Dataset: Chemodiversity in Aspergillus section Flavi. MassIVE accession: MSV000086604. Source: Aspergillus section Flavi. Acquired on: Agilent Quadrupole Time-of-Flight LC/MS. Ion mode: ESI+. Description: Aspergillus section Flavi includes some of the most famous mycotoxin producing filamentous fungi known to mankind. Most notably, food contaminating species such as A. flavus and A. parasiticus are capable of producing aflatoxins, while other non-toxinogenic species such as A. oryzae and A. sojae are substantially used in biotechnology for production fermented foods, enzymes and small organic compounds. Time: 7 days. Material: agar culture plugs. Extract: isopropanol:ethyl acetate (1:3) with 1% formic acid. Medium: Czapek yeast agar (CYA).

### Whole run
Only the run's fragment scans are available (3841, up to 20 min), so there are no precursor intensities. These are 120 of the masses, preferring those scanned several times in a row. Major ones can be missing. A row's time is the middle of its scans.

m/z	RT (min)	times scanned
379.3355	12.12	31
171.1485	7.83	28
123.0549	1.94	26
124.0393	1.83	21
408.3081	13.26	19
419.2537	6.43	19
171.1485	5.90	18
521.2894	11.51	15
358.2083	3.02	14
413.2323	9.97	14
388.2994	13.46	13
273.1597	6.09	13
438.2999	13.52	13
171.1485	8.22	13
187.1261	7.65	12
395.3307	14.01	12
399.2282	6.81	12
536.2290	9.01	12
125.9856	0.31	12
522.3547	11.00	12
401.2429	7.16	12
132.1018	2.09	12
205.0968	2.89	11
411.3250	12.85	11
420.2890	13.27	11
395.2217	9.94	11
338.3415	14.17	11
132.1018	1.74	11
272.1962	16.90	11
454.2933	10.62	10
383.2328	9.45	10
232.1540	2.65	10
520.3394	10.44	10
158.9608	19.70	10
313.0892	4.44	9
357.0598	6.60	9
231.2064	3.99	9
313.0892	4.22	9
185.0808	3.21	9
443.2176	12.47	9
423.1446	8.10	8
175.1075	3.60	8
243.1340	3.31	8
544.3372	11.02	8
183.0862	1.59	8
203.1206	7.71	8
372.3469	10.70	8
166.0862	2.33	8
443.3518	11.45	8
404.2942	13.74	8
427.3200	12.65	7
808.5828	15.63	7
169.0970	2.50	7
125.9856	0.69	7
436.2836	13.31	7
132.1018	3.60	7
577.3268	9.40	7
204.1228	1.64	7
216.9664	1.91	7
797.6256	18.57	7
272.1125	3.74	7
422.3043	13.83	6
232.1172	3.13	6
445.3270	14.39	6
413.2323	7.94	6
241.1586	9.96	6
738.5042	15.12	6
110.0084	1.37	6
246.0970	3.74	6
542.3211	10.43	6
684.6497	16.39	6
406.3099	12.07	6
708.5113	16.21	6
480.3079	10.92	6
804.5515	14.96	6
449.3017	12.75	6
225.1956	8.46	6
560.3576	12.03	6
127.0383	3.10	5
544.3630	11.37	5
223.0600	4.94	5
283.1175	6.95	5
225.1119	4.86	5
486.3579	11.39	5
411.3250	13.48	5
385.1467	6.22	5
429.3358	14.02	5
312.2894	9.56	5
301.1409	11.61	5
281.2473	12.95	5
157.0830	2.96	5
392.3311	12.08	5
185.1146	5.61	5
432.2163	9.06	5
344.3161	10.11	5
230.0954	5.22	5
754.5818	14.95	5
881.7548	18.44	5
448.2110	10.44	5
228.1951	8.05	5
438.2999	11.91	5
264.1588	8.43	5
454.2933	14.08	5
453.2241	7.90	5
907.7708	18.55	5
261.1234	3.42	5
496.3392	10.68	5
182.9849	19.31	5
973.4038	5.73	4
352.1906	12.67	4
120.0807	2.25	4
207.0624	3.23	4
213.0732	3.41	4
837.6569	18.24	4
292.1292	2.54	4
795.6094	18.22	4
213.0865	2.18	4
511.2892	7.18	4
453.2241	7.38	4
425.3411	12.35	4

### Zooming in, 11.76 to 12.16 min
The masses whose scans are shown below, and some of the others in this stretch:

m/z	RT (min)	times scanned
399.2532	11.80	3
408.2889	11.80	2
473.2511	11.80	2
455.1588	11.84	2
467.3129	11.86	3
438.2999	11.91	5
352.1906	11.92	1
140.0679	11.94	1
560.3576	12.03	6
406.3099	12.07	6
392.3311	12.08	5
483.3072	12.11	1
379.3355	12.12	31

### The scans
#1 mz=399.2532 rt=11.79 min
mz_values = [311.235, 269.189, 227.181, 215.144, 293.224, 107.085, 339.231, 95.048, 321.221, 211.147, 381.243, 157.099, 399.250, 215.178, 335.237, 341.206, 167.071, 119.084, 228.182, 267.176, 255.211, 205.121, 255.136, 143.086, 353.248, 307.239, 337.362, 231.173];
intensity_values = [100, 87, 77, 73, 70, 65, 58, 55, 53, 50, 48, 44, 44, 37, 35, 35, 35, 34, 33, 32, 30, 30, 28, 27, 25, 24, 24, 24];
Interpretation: Composition C25H35O4+; not identified further.
Peak formulas, by exact mass: m/z 107.085 C8H11+; m/z 143.086 C11H11+; m/z 205.121 C13H17O2+; m/z 211.147 C16H19+; m/z 215.178 C16H23+; m/z 231.173 C16H23O+; m/z 255.211 C19H27+; m/z 269.189 C19H25O+; m/z 311.235 C22H31O+; m/z 321.221 C23H29O+; m/z 335.237 C24H31O+; m/z 339.231 C23H31O2+; m/z 353.248 C24H33O2+; m/z 381.243 C25H33O3+; m/z 399.250 C25H35O4+ precursor
Ranked candidates: 0.04 C=C1CC2C3CCC4=CC(=O)CCC4C3CCC2(C)C1(OC(=O)CCC)C(C)=O as [M+H]+; 0.03 CC(=O)OC1CCC2(C)C(=CCC3C2CCC2(C)C3CC3OC(=O)C=C(C)C32)C1 as [M+H]+; 0.03 Bipolaricin A, CC(=CC1CC(C)C2(CCC3(C)CC4C(C)=CC(=O)C4=C(CO)C(O)CC32)O1)CO as [M+H-H2O]+; 0.90 something else

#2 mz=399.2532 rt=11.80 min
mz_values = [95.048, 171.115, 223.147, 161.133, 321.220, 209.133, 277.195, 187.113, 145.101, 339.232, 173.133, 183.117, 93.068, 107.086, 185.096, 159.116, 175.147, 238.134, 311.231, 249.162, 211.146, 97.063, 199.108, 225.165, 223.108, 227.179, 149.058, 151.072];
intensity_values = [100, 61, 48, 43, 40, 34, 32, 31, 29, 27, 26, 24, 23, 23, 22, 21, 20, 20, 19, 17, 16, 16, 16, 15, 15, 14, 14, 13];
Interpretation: Ion formula probably C25H35O4+.

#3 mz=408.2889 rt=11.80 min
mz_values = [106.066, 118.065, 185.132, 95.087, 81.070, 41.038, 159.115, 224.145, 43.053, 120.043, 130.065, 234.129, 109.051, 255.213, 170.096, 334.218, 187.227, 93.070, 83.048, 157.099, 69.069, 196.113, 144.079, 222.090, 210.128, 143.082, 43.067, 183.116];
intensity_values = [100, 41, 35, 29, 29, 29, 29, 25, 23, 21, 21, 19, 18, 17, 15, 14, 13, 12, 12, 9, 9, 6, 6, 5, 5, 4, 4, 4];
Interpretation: Ion C27H38NO2+, likely [M+H]+ of C27H37NO2; structure open.
Peak formulas, by exact mass: m/z 41.038 C3H5+; m/z 69.069 C5H9+; m/z 81.070 C6H9+; m/z 93.070 C7H9+; m/z 106.066 C7H8N+; m/z 109.051 C6H7NO+•; m/z 118.065 C8H8N+; m/z 130.065 C9H8N+; m/z 170.096 C12H12N+; m/z 185.132 C14H17+; m/z 210.128 C15H16N+; m/z 222.090 C15H12NO+
Ranked candidates: 0.21 GT-32B, CCCC=CCC1CC=CC=C(C)C=CC=CC(O)CC=C(C)C=CC=CC(=O)N1 as [M+H]+; 0.03 CC12CCC(O)CC1=CCC1C2CCC2(C)C1CCC2(O)C#Cc1ccccc1 as [M+NH4]+; 0.76 something else

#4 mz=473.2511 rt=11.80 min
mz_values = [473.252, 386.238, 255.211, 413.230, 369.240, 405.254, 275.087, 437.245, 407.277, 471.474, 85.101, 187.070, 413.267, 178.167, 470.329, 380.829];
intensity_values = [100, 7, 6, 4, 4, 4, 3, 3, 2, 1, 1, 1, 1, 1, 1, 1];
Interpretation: Ion formula probably C25H38NaO7+.

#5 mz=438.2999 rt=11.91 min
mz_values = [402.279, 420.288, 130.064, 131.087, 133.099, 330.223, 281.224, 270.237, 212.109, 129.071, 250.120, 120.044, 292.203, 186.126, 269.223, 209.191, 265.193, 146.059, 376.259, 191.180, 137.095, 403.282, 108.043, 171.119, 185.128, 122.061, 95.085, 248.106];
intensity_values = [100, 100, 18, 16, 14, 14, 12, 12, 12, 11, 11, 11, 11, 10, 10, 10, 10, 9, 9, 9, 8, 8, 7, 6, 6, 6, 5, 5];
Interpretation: Composition C28H40NO3+; not identified further.
Peak formulas, by exact mass: m/z 95.085 C7H11+; m/z 108.043 C6H6NO+; m/z 120.044 C7H6NO+; m/z 130.064 C9H8N+; m/z 137.095 C9H13O+; m/z 146.059 C9H8NO+; m/z 191.180 C14H23+; m/z 292.203 C18H28O3+•; m/z 402.279 C28H36NO+; m/z 420.288 C28H38NO2+
Ranked candidates for C28H39NO3 [M+H]+: 0.20 Terpendole e, CC(C)(O)C1CC(O)C2(C)C(CCC3(C)C2CCC2Cc4c([nH]c5ccccc45)C23C)O1; 0.80 something else

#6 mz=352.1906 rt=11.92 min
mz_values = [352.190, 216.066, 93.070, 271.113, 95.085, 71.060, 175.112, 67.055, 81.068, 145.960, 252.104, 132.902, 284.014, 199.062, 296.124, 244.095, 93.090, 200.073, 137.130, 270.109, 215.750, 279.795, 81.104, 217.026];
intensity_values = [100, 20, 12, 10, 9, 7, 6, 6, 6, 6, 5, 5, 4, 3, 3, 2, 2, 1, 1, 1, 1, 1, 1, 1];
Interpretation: Ion formula probably C22H26NO3+.
Peak formulas, by exact mass: m/z 67.055 C5H7+; m/z 93.070 C7H9+; m/z 95.085 C7H11+; m/z 175.112 C12H15O+; m/z 199.062 C12H9NO2+•; m/z 216.066 C12H10NO3+; m/z 352.190 C22H26NO3+ precursor

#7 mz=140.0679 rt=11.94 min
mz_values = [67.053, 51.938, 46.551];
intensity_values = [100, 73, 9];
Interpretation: Ion C5H11NNaO2+, likely [M+Na]+ of C5H11NO2; structure open. This scan alone may not settle the call.
Peak formulas, by exact mass: m/z 67.053 C5H7+
Ranked candidates for C5H11NO2 [M+Na]+: 0.28 VALINE, CC(C)C(N)C(=O)O; 0.04 Amyl nitrite, CC(C)CCON=O; 0.04 Isovaline, CCC(C)(N)C(=O)O; 0.64 something else

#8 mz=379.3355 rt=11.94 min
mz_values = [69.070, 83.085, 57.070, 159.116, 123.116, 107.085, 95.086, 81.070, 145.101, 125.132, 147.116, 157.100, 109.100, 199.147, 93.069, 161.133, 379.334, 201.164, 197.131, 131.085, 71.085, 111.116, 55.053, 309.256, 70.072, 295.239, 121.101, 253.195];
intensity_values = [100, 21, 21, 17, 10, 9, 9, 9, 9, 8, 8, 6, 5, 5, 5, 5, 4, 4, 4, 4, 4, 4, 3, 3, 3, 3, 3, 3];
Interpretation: Composition C28H43+; not identified further. Class: Steroids and steroid derivatives.
Peak formulas, by exact mass: m/z 57.070 C4H9+; m/z 69.070 C5H9+; m/z 81.070 C6H9+; m/z 83.085 C6H11+; m/z 93.069 C7H9+; m/z 95.086 C7H11+; m/z 107.085 C8H11+; m/z 109.100 C8H13+; m/z 123.116 C9H15+; m/z 125.132 C9H17+; m/z 145.101 C11H13+; m/z 147.116 C11H15+; m/z 157.100 C12H13+; m/z 159.116 C12H15+; m/z 161.133 C12H17+; m/z 199.147 C15H19+; m/z 201.164 C15H21+; m/z 379.334 C28H43+ precursor
Ranked candidates: 0.26 Ergosterol, CC(C)C(C)C=CC(C)C1CCC2C3=CC=C4CC(O)CCC4(C)C3CCC21C as [M+H-H2O]+; 0.08 CC(C)C(C)C=CC(C)C1CCC2C3C(O)C=C4CC(O)CCC4(C)C3CCC12C as [M+H-2H2O]+; 0.04 CC1=C(C=CC2=CCCC3(C)C2CCC3C(C)C=CC(C)C(C)C)CC(O)CC1 as [M+H-H2O]+; 0.03 ergosta-7,22-diene-3beta,6beta-diol, CC(C)C(C)C=CC(C)C1CCC2C3=CC(O)C4CC(O)CCC4(C)C3CCC21C as [M+H-2H2O]+; 0.59 something else

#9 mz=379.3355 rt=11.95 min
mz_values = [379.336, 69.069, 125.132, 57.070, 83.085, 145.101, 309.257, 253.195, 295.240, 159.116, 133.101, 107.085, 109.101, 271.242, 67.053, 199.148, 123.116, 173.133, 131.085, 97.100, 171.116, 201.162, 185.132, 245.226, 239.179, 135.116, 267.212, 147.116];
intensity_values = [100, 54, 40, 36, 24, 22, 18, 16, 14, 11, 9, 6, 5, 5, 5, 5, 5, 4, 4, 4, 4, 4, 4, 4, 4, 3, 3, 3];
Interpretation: Composition C28H43+; not identified further.
Peak formulas, by exact mass: m/z 57.070 C4H9+; m/z 69.069 C5H9+; m/z 83.085 C6H11+; m/z 97.100 C7H13+; m/z 107.085 C8H11+; m/z 109.101 C8H13+; m/z 123.116 C9H15+; m/z 125.132 C9H17+; m/z 131.085 C10H11+; m/z 133.101 C10H13+; m/z 135.116 C10H15+; m/z 145.101 C11H13+; m/z 147.116 C11H15+; m/z 159.116 C12H15+; m/z 171.116 C13H15+; m/z 173.133 C13H17+; m/z 185.132 C14H17+; m/z 199.148 C15H19+; m/z 239.179 C18H23+; m/z 245.226 C18H29+; m/z 253.195 C19H25+; m/z 271.242 C20H31+; m/z 295.240 C22H31+; m/z 309.257 C23H33+; m/z 379.336 C28H43+ precursor
Ranked candidates: 0.26 Ergosterol, CC(C)C(C)C=CC(C)C1CCC2C3=CC=C4CC(O)CCC4(C)C3CCC21C as [M+H-H2O]+; 0.08 CC(C)C(C)C=CC(C)C1CCC2C3C(O)C=C4CC(O)CCC4(C)C3CCC12C as [M+H-2H2O]+; 0.04 CC1=C(C=CC2=CCCC3(C)C2CCC3C(C)C=CC(C)C(C)C)CC(O)CC1 as [M+H-H2O]+; 0.03 ergosta-7,22-diene-3beta,6beta-diol, CC(C)C(C)C=CC(C)C1CCC2C3=CC(O)C4CC(O)CCC4(C)C3CCC21C as [M+H-2H2O]+; 0.59 something else

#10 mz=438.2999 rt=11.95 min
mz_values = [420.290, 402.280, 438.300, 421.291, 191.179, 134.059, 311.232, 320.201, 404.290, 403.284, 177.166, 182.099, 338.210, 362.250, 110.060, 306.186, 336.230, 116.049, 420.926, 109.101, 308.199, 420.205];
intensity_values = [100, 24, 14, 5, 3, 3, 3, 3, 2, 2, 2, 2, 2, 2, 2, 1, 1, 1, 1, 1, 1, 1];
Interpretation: Ion C28H40NO3+, likely [M+H]+ of C28H39NO3; structure open.
Peak formulas, by exact mass: m/z 402.280 C28H36NO+; m/z 420.290 C28H38NO2+; m/z 438.300 C28H40NO3+ precursor

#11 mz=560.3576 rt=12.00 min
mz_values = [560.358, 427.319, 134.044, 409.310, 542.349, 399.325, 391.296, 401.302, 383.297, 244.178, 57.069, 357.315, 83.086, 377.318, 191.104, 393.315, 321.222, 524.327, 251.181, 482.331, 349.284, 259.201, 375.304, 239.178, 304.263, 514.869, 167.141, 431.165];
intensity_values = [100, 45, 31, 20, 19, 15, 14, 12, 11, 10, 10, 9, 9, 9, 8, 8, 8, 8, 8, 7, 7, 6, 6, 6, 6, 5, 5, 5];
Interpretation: Ion formula probably C32H50NO7+.
Peak formulas, by exact mass: m/z 57.069 C4H9+; m/z 83.086 C6H11+; m/z 134.044 C4H8NO4+; m/z 239.178 C18H23+; m/z 304.263 C20H34NO+; m/z 321.222 C23H29O+; m/z 357.315 C25H41O+; m/z 375.304 C28H39+; m/z 393.315 C28H41O+; m/z 399.325 C27H43O2+; m/z 409.310 C28H41O2+; m/z 427.319 C28H43O3+; m/z 560.358 C32H50NO7+ precursor

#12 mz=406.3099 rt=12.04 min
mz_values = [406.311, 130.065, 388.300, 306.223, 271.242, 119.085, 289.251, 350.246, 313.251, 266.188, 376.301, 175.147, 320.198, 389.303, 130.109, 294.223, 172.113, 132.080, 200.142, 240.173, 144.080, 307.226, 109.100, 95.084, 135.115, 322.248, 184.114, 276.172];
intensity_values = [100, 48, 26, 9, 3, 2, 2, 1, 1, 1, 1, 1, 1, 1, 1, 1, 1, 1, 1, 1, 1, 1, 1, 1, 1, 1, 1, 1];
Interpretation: Ion C28H40NO+, likely [M+H]+ of C28H39NO; structure open.
Peak formulas, by exact mass: m/z 130.065 C9H8N+; m/z 271.242 C20H31+; m/z 388.300 C28H38N+
Ranked candidates for C28H39NO [M+H]+: 0.12 Nominine, C=C1CCC2(C)C(C)CCC(O)C2(CCC=C(C)C)C1Cc1c[nH]c2ccccc12; 0.04 CC(C)=CC1CC23C(CCC(C)C2(C)CCC(C)C3Cc2c[nH]c3ccccc23)O1 (in silico); 0.04 CC(C)=CCCC1(C)C2=C(CCC1O)C(C)(Cc1c[nH]c3ccccc13)C(C)CC2; 0.80 something else

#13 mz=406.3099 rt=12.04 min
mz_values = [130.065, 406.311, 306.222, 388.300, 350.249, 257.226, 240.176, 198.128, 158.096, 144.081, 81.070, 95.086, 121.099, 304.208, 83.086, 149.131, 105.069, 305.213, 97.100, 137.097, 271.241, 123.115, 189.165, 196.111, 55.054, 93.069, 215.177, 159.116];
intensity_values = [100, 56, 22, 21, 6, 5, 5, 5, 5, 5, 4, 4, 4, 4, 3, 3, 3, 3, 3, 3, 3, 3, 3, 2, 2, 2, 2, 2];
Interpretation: Ion C28H40NO+, likely [M+H]+ of C28H39NO; structure open.
Peak formulas, by exact mass: m/z 81.070 C6H9+; m/z 130.065 C9H8N+; m/z 144.081 C10H10N+; m/z 158.096 C11H12N+; m/z 198.128 C14H16N+; m/z 257.226 C19H29+; m/z 350.249 C24H32NO+; m/z 388.300 C28H38N+; m/z 406.311 C28H40NO+ precursor

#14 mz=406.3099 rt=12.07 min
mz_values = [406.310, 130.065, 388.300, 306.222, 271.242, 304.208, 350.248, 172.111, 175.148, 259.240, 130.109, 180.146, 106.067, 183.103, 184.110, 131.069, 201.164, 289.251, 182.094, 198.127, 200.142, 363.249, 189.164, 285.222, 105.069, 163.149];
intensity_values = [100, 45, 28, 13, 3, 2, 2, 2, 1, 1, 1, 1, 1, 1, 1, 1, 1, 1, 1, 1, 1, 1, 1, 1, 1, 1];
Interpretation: Ion C28H40NO+, likely [M+H]+ of C28H39NO; structure open.
Peak formulas, by exact mass: m/z 130.065 C9H8N+; m/z 271.242 C20H31+; m/z 306.222 C22H28N+; m/z 388.300 C28H38N+; m/z 406.310 C28H40NO+ precursor
Ranked candidates for C28H39NO [M+H]+: 0.12 Nominine, C=C1CCC2(C)C(C)CCC(O)C2(CCC=C(C)C)C1Cc1c[nH]c2ccccc12; 0.04 CC(C)=CC1CC23C(CCC(C)C2(C)CCC(C)C3Cc2c[nH]c3ccccc23)O1 (in silico); 0.04 CC(C)=CCCC1(C)C2=C(CCC1O)C(C)(Cc1c[nH]c3ccccc13)C(C)CC2; 0.80 something else

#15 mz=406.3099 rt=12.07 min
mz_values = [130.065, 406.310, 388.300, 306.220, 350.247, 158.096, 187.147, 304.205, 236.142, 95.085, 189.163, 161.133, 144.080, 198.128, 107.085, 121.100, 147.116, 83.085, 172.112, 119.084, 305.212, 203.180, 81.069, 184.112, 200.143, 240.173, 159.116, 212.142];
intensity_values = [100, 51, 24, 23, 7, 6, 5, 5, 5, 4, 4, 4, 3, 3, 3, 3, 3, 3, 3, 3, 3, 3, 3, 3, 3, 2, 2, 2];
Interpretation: Ion C28H40NO+, likely [M+H]+ of C28H39NO; structure open.
Peak formulas, by exact mass: m/z 130.065 C9H8N+; m/z 158.096 C11H12N+; m/z 187.147 C14H19+; m/z 236.142 C17H18N+; m/z 304.205 C22H26N+; m/z 306.220 C22H28N+; m/z 350.247 C24H32NO+; m/z 388.300 C28H38N+; m/z 406.310 C28H40NO+ precursor

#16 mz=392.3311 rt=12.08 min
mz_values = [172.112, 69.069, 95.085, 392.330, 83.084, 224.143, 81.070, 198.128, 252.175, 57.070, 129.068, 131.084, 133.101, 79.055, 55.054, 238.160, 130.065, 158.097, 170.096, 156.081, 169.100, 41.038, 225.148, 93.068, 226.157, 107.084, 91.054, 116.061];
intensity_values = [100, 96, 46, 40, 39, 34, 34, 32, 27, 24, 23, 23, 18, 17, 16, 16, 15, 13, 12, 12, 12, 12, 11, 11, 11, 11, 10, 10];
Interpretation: Ion formula probably C28H42N+.
Peak formulas, by exact mass: m/z 41.038 C3H5+; m/z 55.054 C4H7+; m/z 57.070 C4H9+; m/z 69.069 C5H9+; m/z 79.055 C6H7+; m/z 81.070 C6H9+; m/z 91.054 C7H7+; m/z 95.085 C7H11+; m/z 116.061 C9H8+•; m/z 130.065 C9H8N+; m/z 133.101 C10H13+; m/z 156.081 C11H10N+; m/z 158.097 C11H12N+; m/z 170.096 C12H12N+; m/z 172.112 C12H14N+; m/z 198.128 C14H16N+; m/z 224.143 C16H18N+; m/z 238.160 C17H20N+; m/z 392.330 C28H42N+ precursor
Ranked candidates for C28H41N [M+H]+: 0.17 CC(C)C(C)C=CC(C)C1CCC2C3=C(CCC21C)C1(C)CCC(=N)C=C1C=C3 (in silico); 0.83 something else

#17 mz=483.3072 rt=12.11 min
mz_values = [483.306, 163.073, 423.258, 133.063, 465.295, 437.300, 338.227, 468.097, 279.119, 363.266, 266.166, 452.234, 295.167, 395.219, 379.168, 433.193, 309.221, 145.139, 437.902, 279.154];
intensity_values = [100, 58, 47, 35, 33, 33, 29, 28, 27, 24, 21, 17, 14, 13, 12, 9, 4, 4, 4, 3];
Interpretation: Composition C28H44NaO5+; not identified further. This scan alone may not settle the call.

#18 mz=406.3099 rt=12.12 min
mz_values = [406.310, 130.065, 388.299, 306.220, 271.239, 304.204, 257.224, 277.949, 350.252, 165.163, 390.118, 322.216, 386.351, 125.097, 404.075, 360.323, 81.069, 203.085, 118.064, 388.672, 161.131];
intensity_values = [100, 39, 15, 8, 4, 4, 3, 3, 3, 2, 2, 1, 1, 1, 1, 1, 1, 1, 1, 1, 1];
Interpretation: Ion C28H40NO+, likely [M+H]+ of C28H39NO; structure open.
Peak formulas, by exact mass: m/z 130.065 C9H8N+; m/z 165.163 C12H21+; m/z 304.204 C22H26N+; m/z 306.220 C22H28N+; m/z 388.299 C28H38N+; m/z 406.310 C28H40NO+ precursor
Ranked candidates for C28H39NO [M+H]+: 0.12 Nominine, C=C1CCC2(C)C(C)CCC(O)C2(CCC=C(C)C)C1Cc1c[nH]c2ccccc12; 0.04 CC(C)=CC1CC23C(CCC(C)C2(C)CCC(C)C3Cc2c[nH]c3ccccc23)O1 (in silico); 0.04 CC(C)=CCCC1(C)C2=C(CCC1O)C(C)(Cc1c[nH]c3ccccc13)C(C)CC2; 0.80 something else

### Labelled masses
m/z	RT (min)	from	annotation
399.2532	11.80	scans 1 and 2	C25H35O4+
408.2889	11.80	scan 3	probably C27H37NO2 [M+H]+
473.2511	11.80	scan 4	tentatively C25H38NaO7+
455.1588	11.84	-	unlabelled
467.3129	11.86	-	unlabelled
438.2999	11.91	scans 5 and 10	probably C28H39NO3 [M+H]+
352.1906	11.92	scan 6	tentatively C22H26NO3+
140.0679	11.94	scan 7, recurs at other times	probably C5H11NO2 [M+Na]+ (perhaps background, or a peak's tail)
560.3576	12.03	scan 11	tentatively C32H50NO7+
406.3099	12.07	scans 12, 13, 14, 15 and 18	probably C28H39NO [M+H]+
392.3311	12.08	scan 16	tentatively C28H42N+
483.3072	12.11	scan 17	probably C28H44NaO5+
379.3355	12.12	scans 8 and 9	C28H43+